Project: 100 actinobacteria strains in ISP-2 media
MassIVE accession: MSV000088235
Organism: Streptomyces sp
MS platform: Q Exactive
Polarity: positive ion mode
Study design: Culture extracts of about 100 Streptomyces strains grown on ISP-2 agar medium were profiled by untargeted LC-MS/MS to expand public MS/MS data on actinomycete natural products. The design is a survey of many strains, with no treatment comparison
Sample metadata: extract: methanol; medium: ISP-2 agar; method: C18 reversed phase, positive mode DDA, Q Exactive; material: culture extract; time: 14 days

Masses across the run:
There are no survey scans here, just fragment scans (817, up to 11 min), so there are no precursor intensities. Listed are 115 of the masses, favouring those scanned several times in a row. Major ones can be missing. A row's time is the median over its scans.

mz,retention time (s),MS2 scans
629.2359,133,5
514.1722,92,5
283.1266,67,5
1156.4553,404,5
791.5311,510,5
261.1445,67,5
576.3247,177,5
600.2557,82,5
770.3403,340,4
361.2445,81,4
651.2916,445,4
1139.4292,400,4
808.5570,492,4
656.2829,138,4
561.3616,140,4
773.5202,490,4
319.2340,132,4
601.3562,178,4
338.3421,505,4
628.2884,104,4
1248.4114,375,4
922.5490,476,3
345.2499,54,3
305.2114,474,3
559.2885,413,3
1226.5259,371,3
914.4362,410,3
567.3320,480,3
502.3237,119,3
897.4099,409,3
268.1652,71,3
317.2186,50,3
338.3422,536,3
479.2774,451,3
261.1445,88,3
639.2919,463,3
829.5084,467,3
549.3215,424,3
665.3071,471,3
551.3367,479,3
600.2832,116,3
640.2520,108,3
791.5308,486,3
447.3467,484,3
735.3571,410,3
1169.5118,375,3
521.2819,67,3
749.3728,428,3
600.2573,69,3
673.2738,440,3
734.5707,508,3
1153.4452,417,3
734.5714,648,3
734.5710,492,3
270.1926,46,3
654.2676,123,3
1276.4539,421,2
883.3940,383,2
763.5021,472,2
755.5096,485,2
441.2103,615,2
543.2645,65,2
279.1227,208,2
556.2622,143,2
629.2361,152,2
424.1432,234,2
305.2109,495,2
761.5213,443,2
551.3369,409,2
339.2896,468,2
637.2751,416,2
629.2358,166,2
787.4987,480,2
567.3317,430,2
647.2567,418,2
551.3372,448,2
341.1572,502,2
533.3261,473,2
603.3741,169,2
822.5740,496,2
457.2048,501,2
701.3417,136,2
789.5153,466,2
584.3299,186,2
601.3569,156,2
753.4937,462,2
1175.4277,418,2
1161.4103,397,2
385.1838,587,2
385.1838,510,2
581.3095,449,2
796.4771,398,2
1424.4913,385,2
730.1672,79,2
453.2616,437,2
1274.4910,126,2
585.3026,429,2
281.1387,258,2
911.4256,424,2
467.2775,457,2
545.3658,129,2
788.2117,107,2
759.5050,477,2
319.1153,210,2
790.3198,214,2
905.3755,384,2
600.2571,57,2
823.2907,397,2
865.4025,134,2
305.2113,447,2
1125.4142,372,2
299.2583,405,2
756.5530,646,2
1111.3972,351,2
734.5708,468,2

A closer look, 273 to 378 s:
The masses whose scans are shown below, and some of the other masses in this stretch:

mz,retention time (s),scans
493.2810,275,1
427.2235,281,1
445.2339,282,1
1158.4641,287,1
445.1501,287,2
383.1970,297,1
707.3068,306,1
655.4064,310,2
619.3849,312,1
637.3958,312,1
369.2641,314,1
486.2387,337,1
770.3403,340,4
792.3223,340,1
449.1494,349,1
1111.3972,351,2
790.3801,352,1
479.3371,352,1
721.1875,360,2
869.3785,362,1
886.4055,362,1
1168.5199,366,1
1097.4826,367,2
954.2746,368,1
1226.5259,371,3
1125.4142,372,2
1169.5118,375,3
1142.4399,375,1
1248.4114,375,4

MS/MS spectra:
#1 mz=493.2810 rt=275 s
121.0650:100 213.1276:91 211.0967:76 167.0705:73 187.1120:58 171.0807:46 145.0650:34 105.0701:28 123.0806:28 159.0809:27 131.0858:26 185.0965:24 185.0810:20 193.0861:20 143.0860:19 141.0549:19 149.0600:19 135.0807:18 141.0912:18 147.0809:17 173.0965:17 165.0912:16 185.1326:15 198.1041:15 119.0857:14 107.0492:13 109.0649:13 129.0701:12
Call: Best ion formula, uncertain: C27H41O8+. Confidence 0.72.
Peak formulas, by exact mass: 105.0701: C8H9+; 107.0492: C7H7O+; 109.0649: C7H9O+; 119.0857: C9H11+; 121.0650: C8H9O+; 129.0701: C10H9+; 131.0858: C10H11+; 135.0807: C9H11O+; 141.0549: C7H9O3+; 141.0912: C8H13O2+; 143.0860: C11H11+; 145.0650: C10H9O+; 147.0809: C10H11O+; 149.0600: C9H9O2+; 159.0809: C11H11O+; 165.0912: C10H13O2+; 167.0705: C9H11O3+; 171.0807: C12H11O+; 173.0965: C12H13O+; 185.0810: C9H13O4+; 185.0965: C13H13O+; 185.1326: C14H17+; 187.1120: C13H15O+; 193.0861: C11H13O3+; 198.1041: C14H14O+•; 211.0967: C11H15O4+; 213.1276: C15H17O+

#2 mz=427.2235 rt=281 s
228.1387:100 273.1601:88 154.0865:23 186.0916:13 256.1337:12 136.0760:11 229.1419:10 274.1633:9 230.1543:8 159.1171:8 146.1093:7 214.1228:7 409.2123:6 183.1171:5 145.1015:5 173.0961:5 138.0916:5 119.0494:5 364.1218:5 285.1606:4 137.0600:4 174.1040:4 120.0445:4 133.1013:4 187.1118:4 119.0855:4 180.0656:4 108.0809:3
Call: C24H31N2O5+; most likely C24H30N2O5 as [M+H]+. No structure assigned. Confidence 0.85.
Peak formulas, by exact mass: 119.0494: C8H7O+; 120.0445: C7H6NO+; 133.1013: C10H13+; 136.0760: C8H10NO+; 137.0600: C8H9O2+; 138.0916: C8H12NO+; 145.1015: C11H13+; 154.0865: C8H12NO2+; 159.1171: C12H15+; 173.0961: C12H13O+; 183.1171: C14H15+; 186.0916: C12H12NO+; 187.1118: C13H15O+; 214.1228: C14H16NO+; 228.1387: C15H18NO+; 230.1543: C15H20NO+; 256.1337: C16H18NO2+; 273.1601: C16H21N2O2+; 285.1606: C17H21N2O2+; 409.2123: C24H29N2O4+ loss of H2O

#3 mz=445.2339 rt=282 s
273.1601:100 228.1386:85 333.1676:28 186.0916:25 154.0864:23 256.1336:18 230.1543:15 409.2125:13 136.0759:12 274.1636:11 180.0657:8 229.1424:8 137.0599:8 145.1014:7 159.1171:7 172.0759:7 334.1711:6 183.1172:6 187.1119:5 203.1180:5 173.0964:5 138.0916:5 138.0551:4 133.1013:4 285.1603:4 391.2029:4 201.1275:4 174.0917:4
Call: Best ion formula, uncertain: C24H33N2O6+. Another ion of the same compound would help confirm this. Confidence 0.76.
Peak formulas, by exact mass: 133.1013: C10H13+; 136.0759: C8H10NO+; 137.0599: C8H9O2+; 138.0551: C7H8NO2+; 138.0916: C8H12NO+; 145.1014: C11H13+; 154.0864: C8H12NO2+; 159.1171: C12H15+; 172.0759: C11H10NO+; 173.0964: C12H13O+; 180.0657: C9H10NO3+; 183.1172: C14H15+; 186.0916: C12H12NO+; 187.1119: C13H15O+; 201.1275: C14H17O+; 203.1180: C12H15N2O+; 228.1386: C15H18NO+; 230.1543: C15H20NO+; 256.1336: C16H18NO2+; 273.1601: C16H21N2O2+; 285.1603: C17H21N2O2+; 391.2029: C24H27N2O3+ loss of 3 H2O; 409.2125: C24H29N2O4+ loss of 2 H2O

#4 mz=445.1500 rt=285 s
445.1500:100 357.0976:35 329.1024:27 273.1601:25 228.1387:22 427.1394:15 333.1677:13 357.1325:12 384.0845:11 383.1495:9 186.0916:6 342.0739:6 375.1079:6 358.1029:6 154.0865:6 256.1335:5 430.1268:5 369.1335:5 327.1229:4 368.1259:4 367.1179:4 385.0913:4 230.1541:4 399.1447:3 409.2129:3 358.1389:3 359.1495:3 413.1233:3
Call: C23H25O9+; most likely C23H24O9 as [M+H]+. No structure assigned. Confidence 0.86.
Peak formulas, by exact mass: 327.1229: C19H19O5+; 329.1024: C18H17O6+; 342.0739: C18H14O7+•; 357.0976: C19H17O7+ loss of C4H8O2; 357.1325: C20H21O6+ loss of C3H4O3; 359.1495: C20H23O6+ loss of C3H2O3; 367.1179: C21H19O6+ loss of C2H6O3; 368.1259: C21H20O6+•; 369.1335: C21H21O6+ loss of C2H4O3; 375.1079: C19H19O8+ loss of C4H6O; 383.1495: C22H23O6+ loss of CH2O3; 384.0845: C20H16O8+•; 385.0913: C20H17O8+ loss of C3H8O; 399.1447: C22H23O7+ loss of CH2O2; 413.1233: C22H21O8+ loss of CH4O; 427.1394: C23H23O8+ loss of H2O; 430.1268: C22H22O9+•; 445.1500: C23H25O9+ (precursor)

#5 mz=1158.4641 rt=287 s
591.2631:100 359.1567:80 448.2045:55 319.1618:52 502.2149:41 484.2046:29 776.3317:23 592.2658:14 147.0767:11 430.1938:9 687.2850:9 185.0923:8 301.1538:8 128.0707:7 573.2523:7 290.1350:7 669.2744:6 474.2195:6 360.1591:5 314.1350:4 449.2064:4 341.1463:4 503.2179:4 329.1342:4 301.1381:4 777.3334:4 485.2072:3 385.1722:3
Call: Small ions: 147.0767 C5H11N2O3+, 128.0707 C6H10NO2+.

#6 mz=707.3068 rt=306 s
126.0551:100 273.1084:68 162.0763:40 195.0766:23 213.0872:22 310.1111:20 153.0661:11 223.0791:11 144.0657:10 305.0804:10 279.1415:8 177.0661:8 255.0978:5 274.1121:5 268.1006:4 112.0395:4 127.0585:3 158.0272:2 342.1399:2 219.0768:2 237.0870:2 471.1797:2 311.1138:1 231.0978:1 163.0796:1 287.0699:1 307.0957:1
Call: Small ions: 162.0763 C6H12NO4+, 153.0661 C7H9N2O2+, 144.0657 C6H10NO3+, 126.0551 C6H8NO2+.

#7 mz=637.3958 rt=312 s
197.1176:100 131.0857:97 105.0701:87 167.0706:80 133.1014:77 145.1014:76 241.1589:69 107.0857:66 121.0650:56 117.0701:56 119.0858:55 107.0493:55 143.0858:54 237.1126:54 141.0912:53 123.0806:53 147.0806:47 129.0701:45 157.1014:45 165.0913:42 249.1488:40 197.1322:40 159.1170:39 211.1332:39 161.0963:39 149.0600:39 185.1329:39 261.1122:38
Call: Tentatively Filipin III, CCCCCC(O)C1C(=O)OC(C)C(O)C=CC=CC=CC=CC=C(C)C(O)CC(O)CC(O)CC(O)CC(O)CC(O)CC1O or a related isomer (C35H58O11, [M+H-H2O]+). Another ion of the same compound would help confirm this. Confidence 0.54.
Peak formulas, by exact mass: 105.0701: C8H9+; 107.0493: C7H7O+; 107.0857: C8H11+; 117.0701: C9H9+; 119.0858: C9H11+; 121.0650: C8H9O+; 129.0701: C10H9+; 131.0857: C10H11+; 133.1014: C10H13+; 141.0912: C8H13O2+; 143.0858: C11H11+; 145.1014: C11H13+; 147.0806: C10H11O+; 149.0600: C9H9O2+; 157.1014: C12H13+; 159.1170: C12H15+; 161.0963: C11H13O+; 165.0913: C10H13O2+; 167.0706: C9H11O3+; 185.1329: C14H17+; 197.1176: C11H17O3+; 197.1322: C15H17+; 211.1332: C12H19O3+; 237.1126: C13H17O4+; 241.1589: C17H21O+; 249.1488: C15H21O3+; 261.1122: C15H17O4+

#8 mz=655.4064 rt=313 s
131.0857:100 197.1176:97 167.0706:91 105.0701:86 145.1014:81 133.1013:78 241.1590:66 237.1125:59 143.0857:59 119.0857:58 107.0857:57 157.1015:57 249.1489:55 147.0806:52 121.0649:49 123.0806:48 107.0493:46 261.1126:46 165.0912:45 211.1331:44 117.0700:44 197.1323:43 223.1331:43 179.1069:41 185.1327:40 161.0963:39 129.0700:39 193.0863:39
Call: Comes out with scan 7, and the two masses fit one molecule, C35H58O11, as [M+H-H2O]+ there and [M+H]+ here. [M+H]+ of C35H58O11: Filipin III, CCCCCC(O)C1C(=O)OC(C)C(O)C=CC=CC=CC=CC=C(C)C(O)CC(O)CC(O)CC(O)CC(O)CC(O)CC1O, or an isomer much like it. Confidence 0.93.
Peak formulas, by exact mass: 105.0701: C8H9+; 107.0493: C7H7O+; 107.0857: C8H11+; 117.0700: C9H9+; 119.0857: C9H11+; 121.0649: C8H9O+; 129.0700: C10H9+; 131.0857: C10H11+; 133.1013: C10H13+; 143.0857: C11H11+; 145.1014: C11H13+; 147.0806: C10H11O+; 157.1015: C12H13+; 161.0963: C11H13O+; 165.0912: C10H13O2+; 167.0706: C9H11O3+; 179.1069: C11H15O2+; 185.1327: C14H17+; 193.0863: C11H13O3+; 197.1176: C11H17O3+; 197.1323: C15H17+; 211.1331: C12H19O3+; 223.1331: C13H19O3+; 237.1125: C13H17O4+; 241.1590: C17H21O+; 249.1489: C15H21O3+; 261.1126: C15H17O4+
Structure candidates for C35H58O11 [M+H]+, most likely first: 11% Filipin III, CCCCCC(O)C1C(=O)OC(C)C(O)C=CC=CC=CC=CC=C(C)C(O)CC(O)CC(O)CC(O)CC(O)CC(O)CC1O; 89% other

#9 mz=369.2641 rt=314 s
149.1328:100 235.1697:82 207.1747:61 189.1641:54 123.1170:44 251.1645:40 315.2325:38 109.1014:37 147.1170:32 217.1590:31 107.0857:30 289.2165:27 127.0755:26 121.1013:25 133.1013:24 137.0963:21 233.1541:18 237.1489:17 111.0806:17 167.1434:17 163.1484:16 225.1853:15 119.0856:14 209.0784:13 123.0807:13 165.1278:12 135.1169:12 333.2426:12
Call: C21H37O5+; most likely C21H36O5 as [M+H]+. No structure assigned. Confidence 0.82.
Peak formulas, by exact mass: 107.0857: C8H11+; 109.1014: C8H13+; 111.0806: C7H11O+; 119.0856: C9H11+; 121.1013: C9H13+; 123.1170: C9H15+; 127.0755: C7H11O2+; 133.1013: C10H13+; 135.1169: C10H15+; 137.0963: C9H13O+; 147.1170: C11H15+; 149.1328: C11H17+; 163.1484: C12H19+; 165.1278: C11H17O+; 167.1434: C11H19O+; 189.1641: C14H21+; 207.1747: C14H23O+; 225.1853: C14H25O2+; 235.1697: C15H23O2+; 237.1489: C14H21O3+; 251.1645: C15H23O3+; 289.2165: C19H29O2+; 315.2325: C21H31O2+ loss of 3 H2O; 333.2426: C21H33O3+ loss of 2 H2O
Structure candidates for C21H36O5 [M+H]+, most likely first: 16% CCC1OC(=O)C(C)C(O)C(C)C(O)C(C)CC(C)C(=O)C(C)=CC1C; 84% other

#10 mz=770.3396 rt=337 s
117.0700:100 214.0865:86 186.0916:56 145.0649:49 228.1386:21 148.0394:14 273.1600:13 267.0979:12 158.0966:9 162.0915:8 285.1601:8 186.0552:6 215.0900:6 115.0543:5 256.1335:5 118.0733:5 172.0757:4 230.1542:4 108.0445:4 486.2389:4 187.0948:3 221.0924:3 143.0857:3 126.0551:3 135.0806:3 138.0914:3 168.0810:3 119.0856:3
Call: Best ion formula, uncertain: C41H48N5O10+. Confidence 0.77.
Peak formulas, by exact mass: 115.0543: C9H7+; 117.0700: C9H9+; 145.0649: C10H9O+; 148.0394: C8H6NO2+; 158.0966: C11H12N+; 162.0915: C10H12NO+; 172.0757: C11H10NO+; 186.0552: C11H8NO2+; 186.0916: C12H12NO+; 214.0865: C13H12NO2+; 228.1386: C15H18NO+; 230.1542: C15H20NO+; 256.1335: C16H18NO2+; 267.0979: C12H15N2O5+; 273.1600: C16H21N2O2+; 285.1601: C17H21N2O2+

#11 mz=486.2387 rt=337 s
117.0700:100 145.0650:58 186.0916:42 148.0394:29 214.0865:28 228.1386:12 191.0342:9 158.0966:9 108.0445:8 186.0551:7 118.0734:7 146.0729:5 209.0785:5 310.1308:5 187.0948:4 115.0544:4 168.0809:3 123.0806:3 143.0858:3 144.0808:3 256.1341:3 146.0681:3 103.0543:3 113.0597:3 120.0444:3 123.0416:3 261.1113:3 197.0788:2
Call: C29H32N3O4+; most likely C29H31N3O4 as [M+H]+. No structure assigned. Confidence 0.78.
Peak formulas, by exact mass: 108.0445: C6H6NO+; 117.0700: C9H9+; 145.0650: C10H9O+; 148.0394: C8H6NO2+; 158.0966: C11H12N+; 186.0551: C11H8NO2+; 186.0916: C12H12NO+; 191.0342: C10H7O4+; 214.0865: C13H12NO2+; 228.1386: C15H18NO+

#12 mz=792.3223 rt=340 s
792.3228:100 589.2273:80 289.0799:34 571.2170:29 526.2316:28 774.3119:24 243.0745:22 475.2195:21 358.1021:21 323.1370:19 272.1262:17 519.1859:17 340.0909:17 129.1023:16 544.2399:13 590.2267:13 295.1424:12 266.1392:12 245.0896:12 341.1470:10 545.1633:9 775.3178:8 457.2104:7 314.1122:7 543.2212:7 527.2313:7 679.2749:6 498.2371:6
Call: Best ion formula, uncertain: C41H47N5NaO10+. Another ion of the same compound would help confirm this. Confidence 0.74.
Peak formulas, by exact mass: 129.1023: C6H13N2O+; 243.0745: C11H12N2NaO3+; 245.0896: C11H14N2NaO3+; 266.1392: C14H20NO4+; 272.1262: C14H19NNaO3+; 289.0799: C12H14N2NaO5+; 295.1424: C16H20N2NaO2+; 314.1122: C14H17N3NaO4+; 323.1370: C17H20N2NaO3+; 340.0909: C15H15N3NaO5+; 358.1021: C15H17N3NaO6+; 545.1633: C26H26N4NaO8+; 589.2273: C29H34N4NaO8+; 774.3119: C41H45N5NaO9+ loss of H2O; 792.3228: C41H47N5NaO10+ (precursor)

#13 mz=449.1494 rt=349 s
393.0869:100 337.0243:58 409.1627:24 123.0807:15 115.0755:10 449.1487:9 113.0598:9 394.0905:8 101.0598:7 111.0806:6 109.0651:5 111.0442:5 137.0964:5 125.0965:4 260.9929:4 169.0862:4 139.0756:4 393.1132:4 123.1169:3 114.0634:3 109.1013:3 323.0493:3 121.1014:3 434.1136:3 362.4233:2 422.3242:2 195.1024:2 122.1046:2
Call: Losses from the precursor: C4H8 to 393.0869. Small ions: 115.0755 C6H11O2+, 113.0598 C6H9O2+, 111.0806 C7H11O+, 111.0442 C6H7O2+, 109.0651 C7H9O+, 101.0598 C5H9O2+. Ranked ion formulas (unconfirmed): C28H21N2O4+ 0.36.

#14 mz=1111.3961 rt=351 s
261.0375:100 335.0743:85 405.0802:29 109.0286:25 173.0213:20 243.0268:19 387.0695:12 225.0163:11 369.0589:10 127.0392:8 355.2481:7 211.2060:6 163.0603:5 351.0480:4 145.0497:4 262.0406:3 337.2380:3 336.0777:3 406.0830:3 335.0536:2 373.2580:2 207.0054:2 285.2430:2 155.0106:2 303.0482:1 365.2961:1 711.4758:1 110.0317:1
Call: Small ions: 127.0392 C6H7O3+, 109.0286 C6H5O2+.

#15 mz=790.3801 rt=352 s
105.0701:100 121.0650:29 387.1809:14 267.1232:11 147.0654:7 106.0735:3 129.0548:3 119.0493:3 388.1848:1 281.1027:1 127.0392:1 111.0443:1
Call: C44H56NO12+; most likely C22H26O6 as [2M+NH4]+. No structure assigned. Another ion of the same compound would help confirm this. Confidence 0.76.
Peak formulas, by exact mass: 105.0701: C8H9+; 121.0650: C8H9O+; 147.0654: C6H11O4+; 267.1232: C14H19O5+; 387.1809: C22H27O6+

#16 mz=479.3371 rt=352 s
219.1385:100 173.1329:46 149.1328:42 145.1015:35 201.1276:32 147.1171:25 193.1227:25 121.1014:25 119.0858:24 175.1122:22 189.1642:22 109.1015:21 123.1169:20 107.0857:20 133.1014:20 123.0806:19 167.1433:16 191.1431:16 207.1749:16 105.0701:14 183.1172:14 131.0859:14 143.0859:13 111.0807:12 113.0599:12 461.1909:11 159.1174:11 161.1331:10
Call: C28H47O6+; most likely C28H46O6 as [M+H]+. No structure assigned. Confidence 0.85.
Peak formulas, by exact mass: 105.0701: C8H9+; 107.0857: C8H11+; 109.1015: C8H13+; 111.0807: C7H11O+; 113.0599: C6H9O2+; 119.0858: C9H11+; 121.1014: C9H13+; 123.1169: C9H15+; 131.0859: C10H11+; 133.1014: C10H13+; 143.0859: C11H11+; 145.1015: C11H13+; 147.1171: C11H15+; 149.1328: C11H17+; 159.1174: C12H15+; 161.1331: C12H17+; 167.1433: C11H19O+; 173.1329: C13H17+; 175.1122: C12H15O+; 183.1172: C14H15+; 189.1642: C14H21+; 191.1431: C13H19O+; 193.1227: C12H17O2+; 201.1276: C14H17O+; 207.1749: C14H23O+; 219.1385: C14H19O2+

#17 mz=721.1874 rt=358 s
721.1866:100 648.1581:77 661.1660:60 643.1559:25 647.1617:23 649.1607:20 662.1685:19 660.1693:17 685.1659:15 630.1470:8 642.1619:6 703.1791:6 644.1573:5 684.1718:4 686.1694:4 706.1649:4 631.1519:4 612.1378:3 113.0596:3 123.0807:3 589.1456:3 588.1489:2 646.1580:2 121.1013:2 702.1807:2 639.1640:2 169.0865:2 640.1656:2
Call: Losses from the precursor: 2 H2O to 685.1659, C2H4O2 to 661.1660.

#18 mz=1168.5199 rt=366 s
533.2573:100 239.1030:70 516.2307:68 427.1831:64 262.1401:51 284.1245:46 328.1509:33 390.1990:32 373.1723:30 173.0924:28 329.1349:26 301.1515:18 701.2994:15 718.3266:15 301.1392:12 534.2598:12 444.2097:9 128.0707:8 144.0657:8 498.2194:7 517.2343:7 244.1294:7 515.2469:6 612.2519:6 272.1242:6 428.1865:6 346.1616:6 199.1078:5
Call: Small ions: 173.0924 C7H13N2O3+, 144.0657 C6H10NO3+, 128.0707 C6H10NO2+.

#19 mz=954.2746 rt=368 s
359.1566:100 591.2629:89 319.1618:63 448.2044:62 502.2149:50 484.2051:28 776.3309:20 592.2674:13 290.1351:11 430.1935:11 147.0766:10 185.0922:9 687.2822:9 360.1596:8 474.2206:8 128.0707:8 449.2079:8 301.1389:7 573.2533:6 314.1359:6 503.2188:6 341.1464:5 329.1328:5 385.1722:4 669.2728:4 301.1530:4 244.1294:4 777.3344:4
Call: Small ions: 147.0766 C5H11N2O3+, 128.0707 C6H10NO2+.

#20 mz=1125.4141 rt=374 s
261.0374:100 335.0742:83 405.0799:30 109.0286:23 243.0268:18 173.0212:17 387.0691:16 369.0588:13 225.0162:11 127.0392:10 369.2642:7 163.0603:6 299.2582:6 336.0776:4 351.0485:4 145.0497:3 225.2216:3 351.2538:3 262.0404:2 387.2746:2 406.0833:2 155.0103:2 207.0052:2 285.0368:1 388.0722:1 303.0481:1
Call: Small ions: 127.0392 C6H7O3+, 109.0286 C6H5O2+.

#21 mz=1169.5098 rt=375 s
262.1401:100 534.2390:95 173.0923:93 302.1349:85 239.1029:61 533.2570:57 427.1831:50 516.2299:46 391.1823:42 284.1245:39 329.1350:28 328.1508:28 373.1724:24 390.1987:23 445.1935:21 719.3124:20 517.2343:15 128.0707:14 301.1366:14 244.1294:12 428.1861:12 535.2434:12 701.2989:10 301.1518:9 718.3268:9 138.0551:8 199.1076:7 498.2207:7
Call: Small ions: 173.0923 C7H13N2O3+, 138.0551 C7H8NO2+, 128.0707 C6H10NO2+.

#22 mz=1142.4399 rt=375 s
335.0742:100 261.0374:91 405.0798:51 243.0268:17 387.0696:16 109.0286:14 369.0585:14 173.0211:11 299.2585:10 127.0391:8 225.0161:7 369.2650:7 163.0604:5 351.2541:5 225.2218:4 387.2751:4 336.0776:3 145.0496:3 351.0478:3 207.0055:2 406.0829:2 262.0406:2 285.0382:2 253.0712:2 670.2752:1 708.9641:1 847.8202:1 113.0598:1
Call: Small ions: 163.0604 C6H11O5+, 127.0391 C6H7O3+, 109.0286 C6H5O2+.

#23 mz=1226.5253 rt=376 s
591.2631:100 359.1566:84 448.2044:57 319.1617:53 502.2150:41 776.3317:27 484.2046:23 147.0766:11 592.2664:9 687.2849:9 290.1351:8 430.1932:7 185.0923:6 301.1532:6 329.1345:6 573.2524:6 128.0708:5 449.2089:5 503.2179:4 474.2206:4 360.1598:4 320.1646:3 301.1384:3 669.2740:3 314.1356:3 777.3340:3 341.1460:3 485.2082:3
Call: Small ions: 147.0766 C5H11N2O3+, 128.0708 C6H10NO2+.

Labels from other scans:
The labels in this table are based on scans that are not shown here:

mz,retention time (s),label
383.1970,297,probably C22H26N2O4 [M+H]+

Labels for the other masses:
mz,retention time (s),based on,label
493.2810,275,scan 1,tentatively C27H41O8+
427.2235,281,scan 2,probably C24H30N2O5 [M+H]+
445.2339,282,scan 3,tentatively C24H33N2O6+
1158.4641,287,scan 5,unknown
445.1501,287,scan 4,probably C23H24O9 [M+H]+
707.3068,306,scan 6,unknown
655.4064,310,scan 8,"Filipin III or an isomer, C35H58O11 [M+H]+"
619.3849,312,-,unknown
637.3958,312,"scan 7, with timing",probably [M+H-H2O]+ of the molecule that gives 655.4064 (Filipin III or an isomer)
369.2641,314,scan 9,probably C21H36O5 [M+H]+
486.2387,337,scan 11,probably C29H31N3O4 [M+H]+
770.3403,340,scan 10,tentatively C41H48N5O10+
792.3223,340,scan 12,tentatively C41H47N5NaO10+
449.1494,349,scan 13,unknown
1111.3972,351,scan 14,unknown
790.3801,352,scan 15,probably C22H26O6 [2M+NH4]+
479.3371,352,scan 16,probably C28H46O6 [M+H]+
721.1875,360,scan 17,unknown
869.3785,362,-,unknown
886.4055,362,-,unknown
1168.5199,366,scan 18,unknown
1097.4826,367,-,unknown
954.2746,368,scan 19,unknown
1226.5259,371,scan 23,unknown
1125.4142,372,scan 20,unknown
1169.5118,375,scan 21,unknown
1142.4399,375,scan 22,unknown
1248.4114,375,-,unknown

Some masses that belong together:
- At 310 s, 2 masses probably come from one molecule, Filipin III or an isomer (C35H58O11): 655.4064 [M+H]+ and 637.3958 [M+H-H2O]+.